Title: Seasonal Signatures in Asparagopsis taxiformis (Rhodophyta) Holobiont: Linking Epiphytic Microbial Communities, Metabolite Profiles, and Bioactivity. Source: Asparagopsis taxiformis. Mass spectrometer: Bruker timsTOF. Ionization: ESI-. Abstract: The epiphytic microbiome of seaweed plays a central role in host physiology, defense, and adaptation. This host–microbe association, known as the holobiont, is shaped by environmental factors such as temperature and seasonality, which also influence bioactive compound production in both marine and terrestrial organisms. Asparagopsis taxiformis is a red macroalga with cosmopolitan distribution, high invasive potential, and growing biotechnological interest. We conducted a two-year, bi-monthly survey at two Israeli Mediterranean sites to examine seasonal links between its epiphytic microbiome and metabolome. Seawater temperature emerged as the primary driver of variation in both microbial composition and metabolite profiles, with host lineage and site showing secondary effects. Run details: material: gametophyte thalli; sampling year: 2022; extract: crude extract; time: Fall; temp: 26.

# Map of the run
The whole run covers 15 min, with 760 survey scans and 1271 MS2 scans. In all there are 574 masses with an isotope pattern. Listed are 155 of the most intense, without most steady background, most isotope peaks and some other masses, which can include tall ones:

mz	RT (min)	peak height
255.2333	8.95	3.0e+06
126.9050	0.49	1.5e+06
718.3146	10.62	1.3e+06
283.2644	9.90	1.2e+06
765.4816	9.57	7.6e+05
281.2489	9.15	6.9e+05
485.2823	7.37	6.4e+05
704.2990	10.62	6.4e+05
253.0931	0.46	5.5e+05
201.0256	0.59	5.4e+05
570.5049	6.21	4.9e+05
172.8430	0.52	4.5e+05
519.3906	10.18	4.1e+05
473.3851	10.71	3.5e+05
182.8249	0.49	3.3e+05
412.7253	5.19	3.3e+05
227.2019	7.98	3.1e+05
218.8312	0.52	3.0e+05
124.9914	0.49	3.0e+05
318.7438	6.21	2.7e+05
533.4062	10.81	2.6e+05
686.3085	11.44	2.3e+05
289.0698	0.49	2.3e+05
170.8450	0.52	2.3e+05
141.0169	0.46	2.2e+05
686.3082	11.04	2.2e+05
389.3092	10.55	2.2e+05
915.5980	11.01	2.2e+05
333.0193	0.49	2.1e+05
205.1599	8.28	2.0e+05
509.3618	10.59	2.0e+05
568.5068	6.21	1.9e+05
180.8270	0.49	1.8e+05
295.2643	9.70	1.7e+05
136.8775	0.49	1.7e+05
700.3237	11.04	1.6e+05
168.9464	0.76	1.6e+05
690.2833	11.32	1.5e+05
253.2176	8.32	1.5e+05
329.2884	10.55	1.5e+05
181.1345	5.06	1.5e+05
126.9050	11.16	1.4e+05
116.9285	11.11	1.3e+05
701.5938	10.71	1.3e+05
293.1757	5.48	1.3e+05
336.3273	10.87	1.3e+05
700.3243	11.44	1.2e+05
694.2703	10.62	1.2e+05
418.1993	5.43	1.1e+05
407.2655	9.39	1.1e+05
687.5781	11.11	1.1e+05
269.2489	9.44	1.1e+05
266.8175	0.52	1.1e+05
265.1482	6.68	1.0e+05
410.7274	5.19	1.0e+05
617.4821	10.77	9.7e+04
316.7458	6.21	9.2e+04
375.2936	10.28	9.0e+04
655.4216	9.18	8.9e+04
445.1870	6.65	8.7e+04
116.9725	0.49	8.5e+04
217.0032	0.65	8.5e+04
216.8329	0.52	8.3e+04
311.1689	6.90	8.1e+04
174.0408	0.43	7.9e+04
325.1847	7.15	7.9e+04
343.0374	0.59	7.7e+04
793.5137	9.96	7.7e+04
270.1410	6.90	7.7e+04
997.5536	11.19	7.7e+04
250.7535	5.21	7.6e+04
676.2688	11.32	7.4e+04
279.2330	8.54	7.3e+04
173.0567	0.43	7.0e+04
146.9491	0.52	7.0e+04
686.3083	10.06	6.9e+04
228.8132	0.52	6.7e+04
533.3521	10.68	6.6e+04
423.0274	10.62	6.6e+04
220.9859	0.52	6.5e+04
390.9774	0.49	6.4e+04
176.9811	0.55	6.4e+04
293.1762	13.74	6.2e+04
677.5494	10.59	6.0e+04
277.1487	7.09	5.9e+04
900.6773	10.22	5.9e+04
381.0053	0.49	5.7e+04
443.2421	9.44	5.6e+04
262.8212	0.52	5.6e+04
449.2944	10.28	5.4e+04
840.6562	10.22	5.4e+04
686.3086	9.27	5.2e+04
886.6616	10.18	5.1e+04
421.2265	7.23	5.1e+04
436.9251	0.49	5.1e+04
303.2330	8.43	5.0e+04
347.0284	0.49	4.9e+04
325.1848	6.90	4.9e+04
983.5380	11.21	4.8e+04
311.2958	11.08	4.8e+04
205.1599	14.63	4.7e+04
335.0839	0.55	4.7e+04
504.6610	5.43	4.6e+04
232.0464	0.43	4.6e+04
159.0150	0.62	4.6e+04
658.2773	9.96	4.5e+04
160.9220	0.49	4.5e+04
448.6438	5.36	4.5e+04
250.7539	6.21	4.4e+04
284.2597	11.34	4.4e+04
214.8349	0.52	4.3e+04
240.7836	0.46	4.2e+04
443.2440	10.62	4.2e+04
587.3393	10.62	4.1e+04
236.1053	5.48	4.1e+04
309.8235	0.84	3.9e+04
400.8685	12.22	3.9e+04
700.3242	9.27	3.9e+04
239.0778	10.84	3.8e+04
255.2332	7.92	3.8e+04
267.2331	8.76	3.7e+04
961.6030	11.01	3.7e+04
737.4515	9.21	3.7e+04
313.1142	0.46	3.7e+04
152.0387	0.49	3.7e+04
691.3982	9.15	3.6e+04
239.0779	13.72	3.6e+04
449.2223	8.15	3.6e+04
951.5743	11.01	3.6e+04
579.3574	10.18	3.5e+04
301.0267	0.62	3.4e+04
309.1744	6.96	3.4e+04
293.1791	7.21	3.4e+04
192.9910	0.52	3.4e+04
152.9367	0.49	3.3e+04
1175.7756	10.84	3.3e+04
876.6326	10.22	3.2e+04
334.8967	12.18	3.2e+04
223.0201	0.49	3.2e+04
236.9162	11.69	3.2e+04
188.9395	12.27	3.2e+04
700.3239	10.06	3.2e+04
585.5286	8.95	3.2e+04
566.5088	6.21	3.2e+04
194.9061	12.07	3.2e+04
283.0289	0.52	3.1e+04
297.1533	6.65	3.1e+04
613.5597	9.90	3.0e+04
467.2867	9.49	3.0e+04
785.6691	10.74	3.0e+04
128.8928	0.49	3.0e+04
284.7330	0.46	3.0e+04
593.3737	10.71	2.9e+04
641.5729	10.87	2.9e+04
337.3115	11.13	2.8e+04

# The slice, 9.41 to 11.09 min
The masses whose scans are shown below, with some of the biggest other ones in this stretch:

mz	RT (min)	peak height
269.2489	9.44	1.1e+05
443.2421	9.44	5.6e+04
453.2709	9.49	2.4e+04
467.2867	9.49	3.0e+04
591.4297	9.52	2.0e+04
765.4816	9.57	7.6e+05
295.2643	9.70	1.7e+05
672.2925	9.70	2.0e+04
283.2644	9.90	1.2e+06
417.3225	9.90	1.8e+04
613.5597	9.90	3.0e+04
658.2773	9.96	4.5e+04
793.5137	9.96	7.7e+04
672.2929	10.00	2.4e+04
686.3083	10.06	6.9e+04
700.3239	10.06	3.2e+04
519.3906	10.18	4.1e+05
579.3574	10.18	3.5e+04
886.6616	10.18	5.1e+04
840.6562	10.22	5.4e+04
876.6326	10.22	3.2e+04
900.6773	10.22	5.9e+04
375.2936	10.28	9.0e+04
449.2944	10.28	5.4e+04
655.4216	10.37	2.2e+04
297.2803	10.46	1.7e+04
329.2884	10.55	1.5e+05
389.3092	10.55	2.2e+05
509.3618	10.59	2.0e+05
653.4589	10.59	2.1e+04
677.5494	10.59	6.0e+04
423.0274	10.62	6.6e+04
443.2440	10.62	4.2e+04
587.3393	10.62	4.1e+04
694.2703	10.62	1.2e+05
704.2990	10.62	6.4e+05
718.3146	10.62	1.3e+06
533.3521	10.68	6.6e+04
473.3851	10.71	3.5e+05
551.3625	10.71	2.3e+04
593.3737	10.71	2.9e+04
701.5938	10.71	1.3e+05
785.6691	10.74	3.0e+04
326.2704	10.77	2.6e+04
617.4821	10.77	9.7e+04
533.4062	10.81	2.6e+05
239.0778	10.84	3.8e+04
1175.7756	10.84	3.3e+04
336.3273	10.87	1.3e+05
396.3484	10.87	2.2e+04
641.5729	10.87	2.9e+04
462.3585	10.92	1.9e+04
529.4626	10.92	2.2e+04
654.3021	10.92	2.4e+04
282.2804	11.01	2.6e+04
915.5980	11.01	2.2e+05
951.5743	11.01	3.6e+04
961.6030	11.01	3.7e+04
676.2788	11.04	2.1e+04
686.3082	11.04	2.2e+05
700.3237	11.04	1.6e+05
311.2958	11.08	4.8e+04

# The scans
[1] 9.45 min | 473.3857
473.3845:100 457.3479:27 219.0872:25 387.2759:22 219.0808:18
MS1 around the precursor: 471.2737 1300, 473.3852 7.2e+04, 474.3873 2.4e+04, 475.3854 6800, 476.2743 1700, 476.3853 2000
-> Ion formula probably C27H53O6-. Another ion of the same compound would help confirm this.
Annotated peaks:
473.3845 C27H53O6- precursor
387.2759 C21H39O6- loss of C6H14
219.0872 C9H15O6-

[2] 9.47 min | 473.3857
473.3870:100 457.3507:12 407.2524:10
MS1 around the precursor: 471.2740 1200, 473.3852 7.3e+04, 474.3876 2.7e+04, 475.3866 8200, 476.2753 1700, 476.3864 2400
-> Ion formula probably C27H53O6-. Another ion of the same compound would help confirm this.

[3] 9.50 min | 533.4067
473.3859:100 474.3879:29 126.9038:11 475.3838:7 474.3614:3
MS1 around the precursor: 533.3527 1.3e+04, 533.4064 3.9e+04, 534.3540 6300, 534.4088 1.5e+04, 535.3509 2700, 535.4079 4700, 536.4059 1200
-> Precursor loses C2H4O2 to 473.3859. Ranked ion formulas (unconfirmed): C29H57O8-, score 0.54. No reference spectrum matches.

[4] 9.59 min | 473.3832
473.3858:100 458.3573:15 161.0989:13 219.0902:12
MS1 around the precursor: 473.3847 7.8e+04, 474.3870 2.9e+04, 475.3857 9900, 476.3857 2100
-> Ion formula probably C27H53O6-. Another ion of the same compound would help confirm this.

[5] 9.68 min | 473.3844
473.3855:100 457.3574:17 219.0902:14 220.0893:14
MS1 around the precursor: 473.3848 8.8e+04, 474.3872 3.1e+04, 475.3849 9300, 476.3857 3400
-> Ion formula probably C27H53O6-. Another ion of the same compound would help confirm this.

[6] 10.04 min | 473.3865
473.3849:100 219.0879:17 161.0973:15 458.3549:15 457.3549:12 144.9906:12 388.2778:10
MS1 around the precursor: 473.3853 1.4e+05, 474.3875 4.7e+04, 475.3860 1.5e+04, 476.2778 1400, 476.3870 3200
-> Ion formula probably C27H53O6-. Another ion of the same compound would help confirm this.
Annotated peaks:
473.3849 C27H53O6- precursor
457.3549 C26H49O6- loss of CH4
219.0879 C9H15O6-
161.0973 C11H13O-

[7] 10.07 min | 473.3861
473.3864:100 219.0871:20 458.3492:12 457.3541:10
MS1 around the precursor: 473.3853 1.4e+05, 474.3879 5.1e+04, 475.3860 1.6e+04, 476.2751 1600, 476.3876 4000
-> Ion formula probably C27H53O6-. Another ion of the same compound would help confirm this.
Annotated peaks:
473.3864 C27H53O6- precursor
457.3541 C26H49O6- loss of CH4
219.0871 C9H15O6-

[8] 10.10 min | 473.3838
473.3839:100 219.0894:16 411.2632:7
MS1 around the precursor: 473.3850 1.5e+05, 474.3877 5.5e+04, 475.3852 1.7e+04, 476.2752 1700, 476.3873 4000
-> Ion formula probably C27H53O6-. Another ion of the same compound would help confirm this.

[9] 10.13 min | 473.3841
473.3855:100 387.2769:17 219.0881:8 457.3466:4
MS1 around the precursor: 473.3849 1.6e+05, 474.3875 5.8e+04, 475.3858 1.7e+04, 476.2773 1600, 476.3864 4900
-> Ion formula probably C27H53O6-. Another ion of the same compound would help confirm this.
Annotated peaks:
473.3855 C27H53O6- precursor
387.2769 C21H39O6- loss of C6H14
219.0881 C9H15O6-

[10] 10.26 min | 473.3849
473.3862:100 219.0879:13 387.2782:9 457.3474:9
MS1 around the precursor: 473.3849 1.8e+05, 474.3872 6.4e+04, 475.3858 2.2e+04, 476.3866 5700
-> Ion formula probably C27H53O6-. This scan alone may not settle the call.

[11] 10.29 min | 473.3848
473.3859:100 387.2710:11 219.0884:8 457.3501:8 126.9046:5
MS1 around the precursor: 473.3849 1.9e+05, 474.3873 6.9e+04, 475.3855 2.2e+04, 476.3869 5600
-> Ion formula probably C27H53O6-. This scan alone may not settle the call.

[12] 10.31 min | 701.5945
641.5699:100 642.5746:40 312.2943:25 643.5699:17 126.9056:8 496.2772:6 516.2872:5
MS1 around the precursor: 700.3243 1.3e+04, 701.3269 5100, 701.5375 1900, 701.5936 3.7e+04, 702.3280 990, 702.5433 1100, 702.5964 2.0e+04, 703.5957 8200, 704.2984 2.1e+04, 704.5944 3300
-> Ion formula probably C41H81O8-. Another ion of the same compound would help confirm this.

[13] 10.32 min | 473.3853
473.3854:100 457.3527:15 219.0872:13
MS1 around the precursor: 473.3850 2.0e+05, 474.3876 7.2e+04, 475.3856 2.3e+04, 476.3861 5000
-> Ion formula probably C27H53O6-. This scan alone may not settle the call.
Annotated peaks:
473.3854 C27H53O6- precursor
457.3527 C26H49O6- loss of CH4
219.0872 C9H15O6-

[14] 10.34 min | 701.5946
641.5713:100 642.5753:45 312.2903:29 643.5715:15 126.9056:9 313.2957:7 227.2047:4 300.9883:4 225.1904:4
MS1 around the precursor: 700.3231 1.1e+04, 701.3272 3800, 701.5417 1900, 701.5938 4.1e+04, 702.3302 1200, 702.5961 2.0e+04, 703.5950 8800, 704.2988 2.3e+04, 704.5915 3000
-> Ion formula probably C41H81O8-. Another ion of the same compound would help confirm this.
Annotated peaks:
641.5713 C39H77O6- loss of C2H4O2

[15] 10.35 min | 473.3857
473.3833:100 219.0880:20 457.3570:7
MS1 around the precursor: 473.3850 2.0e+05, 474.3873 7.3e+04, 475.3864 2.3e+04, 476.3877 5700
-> Ion formula probably C27H53O6-. This scan alone may not settle the call.
Annotated peaks:
473.3833 C27H53O6- precursor
219.0880 C9H15O6-

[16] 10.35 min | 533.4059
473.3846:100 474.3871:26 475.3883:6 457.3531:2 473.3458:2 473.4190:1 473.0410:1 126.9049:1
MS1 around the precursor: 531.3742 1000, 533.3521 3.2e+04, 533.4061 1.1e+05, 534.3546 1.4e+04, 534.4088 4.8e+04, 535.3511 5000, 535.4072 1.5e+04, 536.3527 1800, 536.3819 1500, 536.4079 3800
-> Ion formula probably C29H57O8-. Another ion of the same compound would help confirm this.
Annotated peaks:
473.3846 C27H53O6- loss of C2H4O2

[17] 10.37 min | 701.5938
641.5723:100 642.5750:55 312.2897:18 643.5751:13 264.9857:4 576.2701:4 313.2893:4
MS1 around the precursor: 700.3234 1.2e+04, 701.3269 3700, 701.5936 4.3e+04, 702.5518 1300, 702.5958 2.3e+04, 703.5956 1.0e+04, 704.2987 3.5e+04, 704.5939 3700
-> Ion formula probably C41H81O8-. Another ion of the same compound would help confirm this.
Annotated peaks:
641.5723 C39H77O6- loss of C2H4O2

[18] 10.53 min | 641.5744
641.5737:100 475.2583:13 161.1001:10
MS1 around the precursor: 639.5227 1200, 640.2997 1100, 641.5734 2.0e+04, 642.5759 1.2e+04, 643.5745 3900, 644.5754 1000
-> Ion formula probably C39H77O6-. This scan alone may not settle the call.

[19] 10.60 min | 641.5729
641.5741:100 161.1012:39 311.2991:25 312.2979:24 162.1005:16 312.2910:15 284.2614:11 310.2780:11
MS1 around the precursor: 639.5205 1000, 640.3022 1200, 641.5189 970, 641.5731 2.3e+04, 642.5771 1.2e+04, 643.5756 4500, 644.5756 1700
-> Ion formula probably C39H77O6-. This scan alone may not settle the call. Much of the strong signal is not assigned to this ion.

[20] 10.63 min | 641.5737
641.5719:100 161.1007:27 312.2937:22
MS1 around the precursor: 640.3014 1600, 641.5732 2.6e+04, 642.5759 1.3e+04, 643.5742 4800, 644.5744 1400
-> Ion formula probably C39H77O6-. This scan alone may not settle the call.

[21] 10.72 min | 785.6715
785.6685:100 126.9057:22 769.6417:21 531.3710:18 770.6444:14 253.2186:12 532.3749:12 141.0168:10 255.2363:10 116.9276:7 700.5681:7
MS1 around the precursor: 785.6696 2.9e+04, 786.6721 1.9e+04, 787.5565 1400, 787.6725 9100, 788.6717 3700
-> Ion formula probably C50H89O6-.

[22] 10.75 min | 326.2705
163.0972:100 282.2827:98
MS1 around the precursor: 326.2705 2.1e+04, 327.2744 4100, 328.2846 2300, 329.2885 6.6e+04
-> The ion is C19H36NO3-. This scan alone may not settle the call. Much of the strong signal is not assigned to this ion.

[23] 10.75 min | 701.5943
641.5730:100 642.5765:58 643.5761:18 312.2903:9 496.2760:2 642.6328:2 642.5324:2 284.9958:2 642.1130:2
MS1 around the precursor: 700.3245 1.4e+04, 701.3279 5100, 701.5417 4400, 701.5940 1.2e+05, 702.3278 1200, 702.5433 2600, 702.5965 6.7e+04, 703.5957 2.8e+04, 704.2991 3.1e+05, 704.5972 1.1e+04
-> Ion formula probably C41H81O8-. Another ion of the same compound would help confirm this.
Annotated peaks:
641.5730 C39H77O6- loss of C2H4O2

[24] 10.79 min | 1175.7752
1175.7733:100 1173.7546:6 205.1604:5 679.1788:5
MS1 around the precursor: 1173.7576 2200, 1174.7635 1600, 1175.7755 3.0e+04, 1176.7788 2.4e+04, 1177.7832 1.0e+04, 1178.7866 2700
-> Ion formula probably C66H112O15P-.

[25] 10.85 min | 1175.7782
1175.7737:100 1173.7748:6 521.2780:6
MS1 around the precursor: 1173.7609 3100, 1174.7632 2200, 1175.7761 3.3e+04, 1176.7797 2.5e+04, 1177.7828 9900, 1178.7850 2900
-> The ion is C73H107O12-. This scan alone may not settle the call.

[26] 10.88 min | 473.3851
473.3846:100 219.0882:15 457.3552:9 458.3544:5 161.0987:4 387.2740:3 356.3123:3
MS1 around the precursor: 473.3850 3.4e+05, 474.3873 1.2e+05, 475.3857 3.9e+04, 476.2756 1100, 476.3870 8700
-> This mass peaks at the same time as that of scan 16, which has this ion among its fragments, so it may be a piece broken off in the ion source. Going by this scan only: Ion formula probably C27H53O6-. Another ion of the same compound would help confirm this.
Annotated peaks:
473.3846 C27H53O6- precursor
457.3552 C26H49O6- loss of CH4
387.2740 C21H39O6- loss of C6H14
219.0882 C9H15O6-

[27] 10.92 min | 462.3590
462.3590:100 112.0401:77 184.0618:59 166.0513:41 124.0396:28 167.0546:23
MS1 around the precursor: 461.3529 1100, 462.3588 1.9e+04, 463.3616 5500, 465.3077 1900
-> Ion formula probably C28H48NO4-.
Annotated peaks:
462.3590 C28H48NO4- precursor
184.0618 C8H10NO4-
166.0513 C8H8NO3-
124.0396 C6H6NO2-
112.0401 C5H6NO2-

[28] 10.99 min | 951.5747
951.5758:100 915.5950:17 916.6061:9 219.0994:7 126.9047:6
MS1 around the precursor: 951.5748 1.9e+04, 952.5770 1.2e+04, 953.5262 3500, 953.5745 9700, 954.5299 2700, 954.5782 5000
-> Ion formula probably C56H84ClO10-. Another ion of the same compound would help confirm this.

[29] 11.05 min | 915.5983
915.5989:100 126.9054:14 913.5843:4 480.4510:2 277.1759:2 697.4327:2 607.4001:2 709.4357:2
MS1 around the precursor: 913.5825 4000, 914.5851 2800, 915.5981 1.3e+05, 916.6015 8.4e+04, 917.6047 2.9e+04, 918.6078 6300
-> Comes out with scan 28, and together they fit one molecule, C56H84O10, as [M+Cl]- there and [M-H]- here. So this ion is probably C56H83O10-.

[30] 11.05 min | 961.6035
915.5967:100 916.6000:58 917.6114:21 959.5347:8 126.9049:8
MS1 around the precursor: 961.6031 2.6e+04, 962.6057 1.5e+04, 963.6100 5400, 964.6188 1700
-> Elutes with scan 28, and together they fit one molecule, C56H84O10, as [M+Cl]- there and [M+HCOO]- here. Without that clue: Ion formula probably C50H90O15P-.
Annotated peaks:
917.6114 C49H90O13P- loss of CO2
915.5967 C49H88O13P- loss of CH2O2

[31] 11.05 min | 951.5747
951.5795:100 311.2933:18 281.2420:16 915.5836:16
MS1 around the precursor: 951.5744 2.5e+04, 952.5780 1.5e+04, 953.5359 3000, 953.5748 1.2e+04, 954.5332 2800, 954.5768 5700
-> Ion formula probably C56H84ClO10-. Another ion of the same compound would help confirm this.

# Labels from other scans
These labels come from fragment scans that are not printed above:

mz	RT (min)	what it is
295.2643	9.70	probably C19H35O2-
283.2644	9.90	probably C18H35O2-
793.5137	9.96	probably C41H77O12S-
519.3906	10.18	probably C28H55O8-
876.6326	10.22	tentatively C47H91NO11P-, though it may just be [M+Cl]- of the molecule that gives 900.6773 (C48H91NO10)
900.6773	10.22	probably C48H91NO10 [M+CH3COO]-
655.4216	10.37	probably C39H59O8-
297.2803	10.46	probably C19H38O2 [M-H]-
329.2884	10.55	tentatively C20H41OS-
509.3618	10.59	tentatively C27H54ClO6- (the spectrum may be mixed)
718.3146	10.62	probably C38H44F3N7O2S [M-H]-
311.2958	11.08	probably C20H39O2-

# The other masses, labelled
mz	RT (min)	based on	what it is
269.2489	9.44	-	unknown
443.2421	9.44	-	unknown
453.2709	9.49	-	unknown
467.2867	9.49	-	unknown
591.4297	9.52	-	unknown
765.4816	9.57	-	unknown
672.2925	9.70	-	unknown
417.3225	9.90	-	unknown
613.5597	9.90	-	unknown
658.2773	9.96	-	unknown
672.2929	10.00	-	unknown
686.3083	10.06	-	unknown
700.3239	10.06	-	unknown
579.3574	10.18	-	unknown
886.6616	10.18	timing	probably [M+HCOO]- of the molecule that gives 900.6773 (C48H91NO10)
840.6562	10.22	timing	probably [M-H]- of the molecule that gives 900.6773 (C48H91NO10)
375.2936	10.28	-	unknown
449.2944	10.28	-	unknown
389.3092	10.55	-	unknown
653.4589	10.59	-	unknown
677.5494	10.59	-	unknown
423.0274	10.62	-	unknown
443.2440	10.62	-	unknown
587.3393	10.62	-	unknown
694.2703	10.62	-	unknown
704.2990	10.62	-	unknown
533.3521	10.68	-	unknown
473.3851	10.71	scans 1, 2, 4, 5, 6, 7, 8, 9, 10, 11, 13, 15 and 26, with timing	C27H53O6-, probably an in-source fragment of the molecule that gives 533.4062 (tentatively C29H57O8-)
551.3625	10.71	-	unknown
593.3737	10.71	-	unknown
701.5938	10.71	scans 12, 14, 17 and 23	tentatively C41H81O8-
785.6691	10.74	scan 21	tentatively C50H89O6-
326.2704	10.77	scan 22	probably C19H36NO3- (the spectrum may be mixed)
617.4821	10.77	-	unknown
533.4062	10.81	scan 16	tentatively C29H57O8-
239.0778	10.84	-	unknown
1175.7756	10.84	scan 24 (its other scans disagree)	tentatively C66H112O15P-
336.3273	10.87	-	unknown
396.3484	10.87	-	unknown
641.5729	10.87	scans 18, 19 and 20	tentatively C39H77O6-
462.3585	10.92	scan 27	tentatively C28H48NO4-
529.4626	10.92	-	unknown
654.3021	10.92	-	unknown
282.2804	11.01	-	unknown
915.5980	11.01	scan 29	tentatively C56H83O10-, which with 951.5743 fits [M-H]- of C56H84O10
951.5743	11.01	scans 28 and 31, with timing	probably [M+Cl]- of the molecule that gives 915.5980 (tentatively C56H84O10)
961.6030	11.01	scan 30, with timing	tentatively C50H90O15P-, though it may just be [M+HCOO]- of the molecule that gives 915.5980 (tentatively C56H84O10)
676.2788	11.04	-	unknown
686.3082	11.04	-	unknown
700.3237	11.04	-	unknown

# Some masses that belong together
- At 10.22 min, 3 masses probably come from one molecule, C48H91NO10: 900.6773 [M+CH3COO]-, 840.6562 [M-H]- and 886.6616 [M+HCOO]-.
- At 11.01 min, 2 masses probably come from one molecule, C56H84O10: 915.5980 [M-H]- and 951.5743 [M+Cl]-.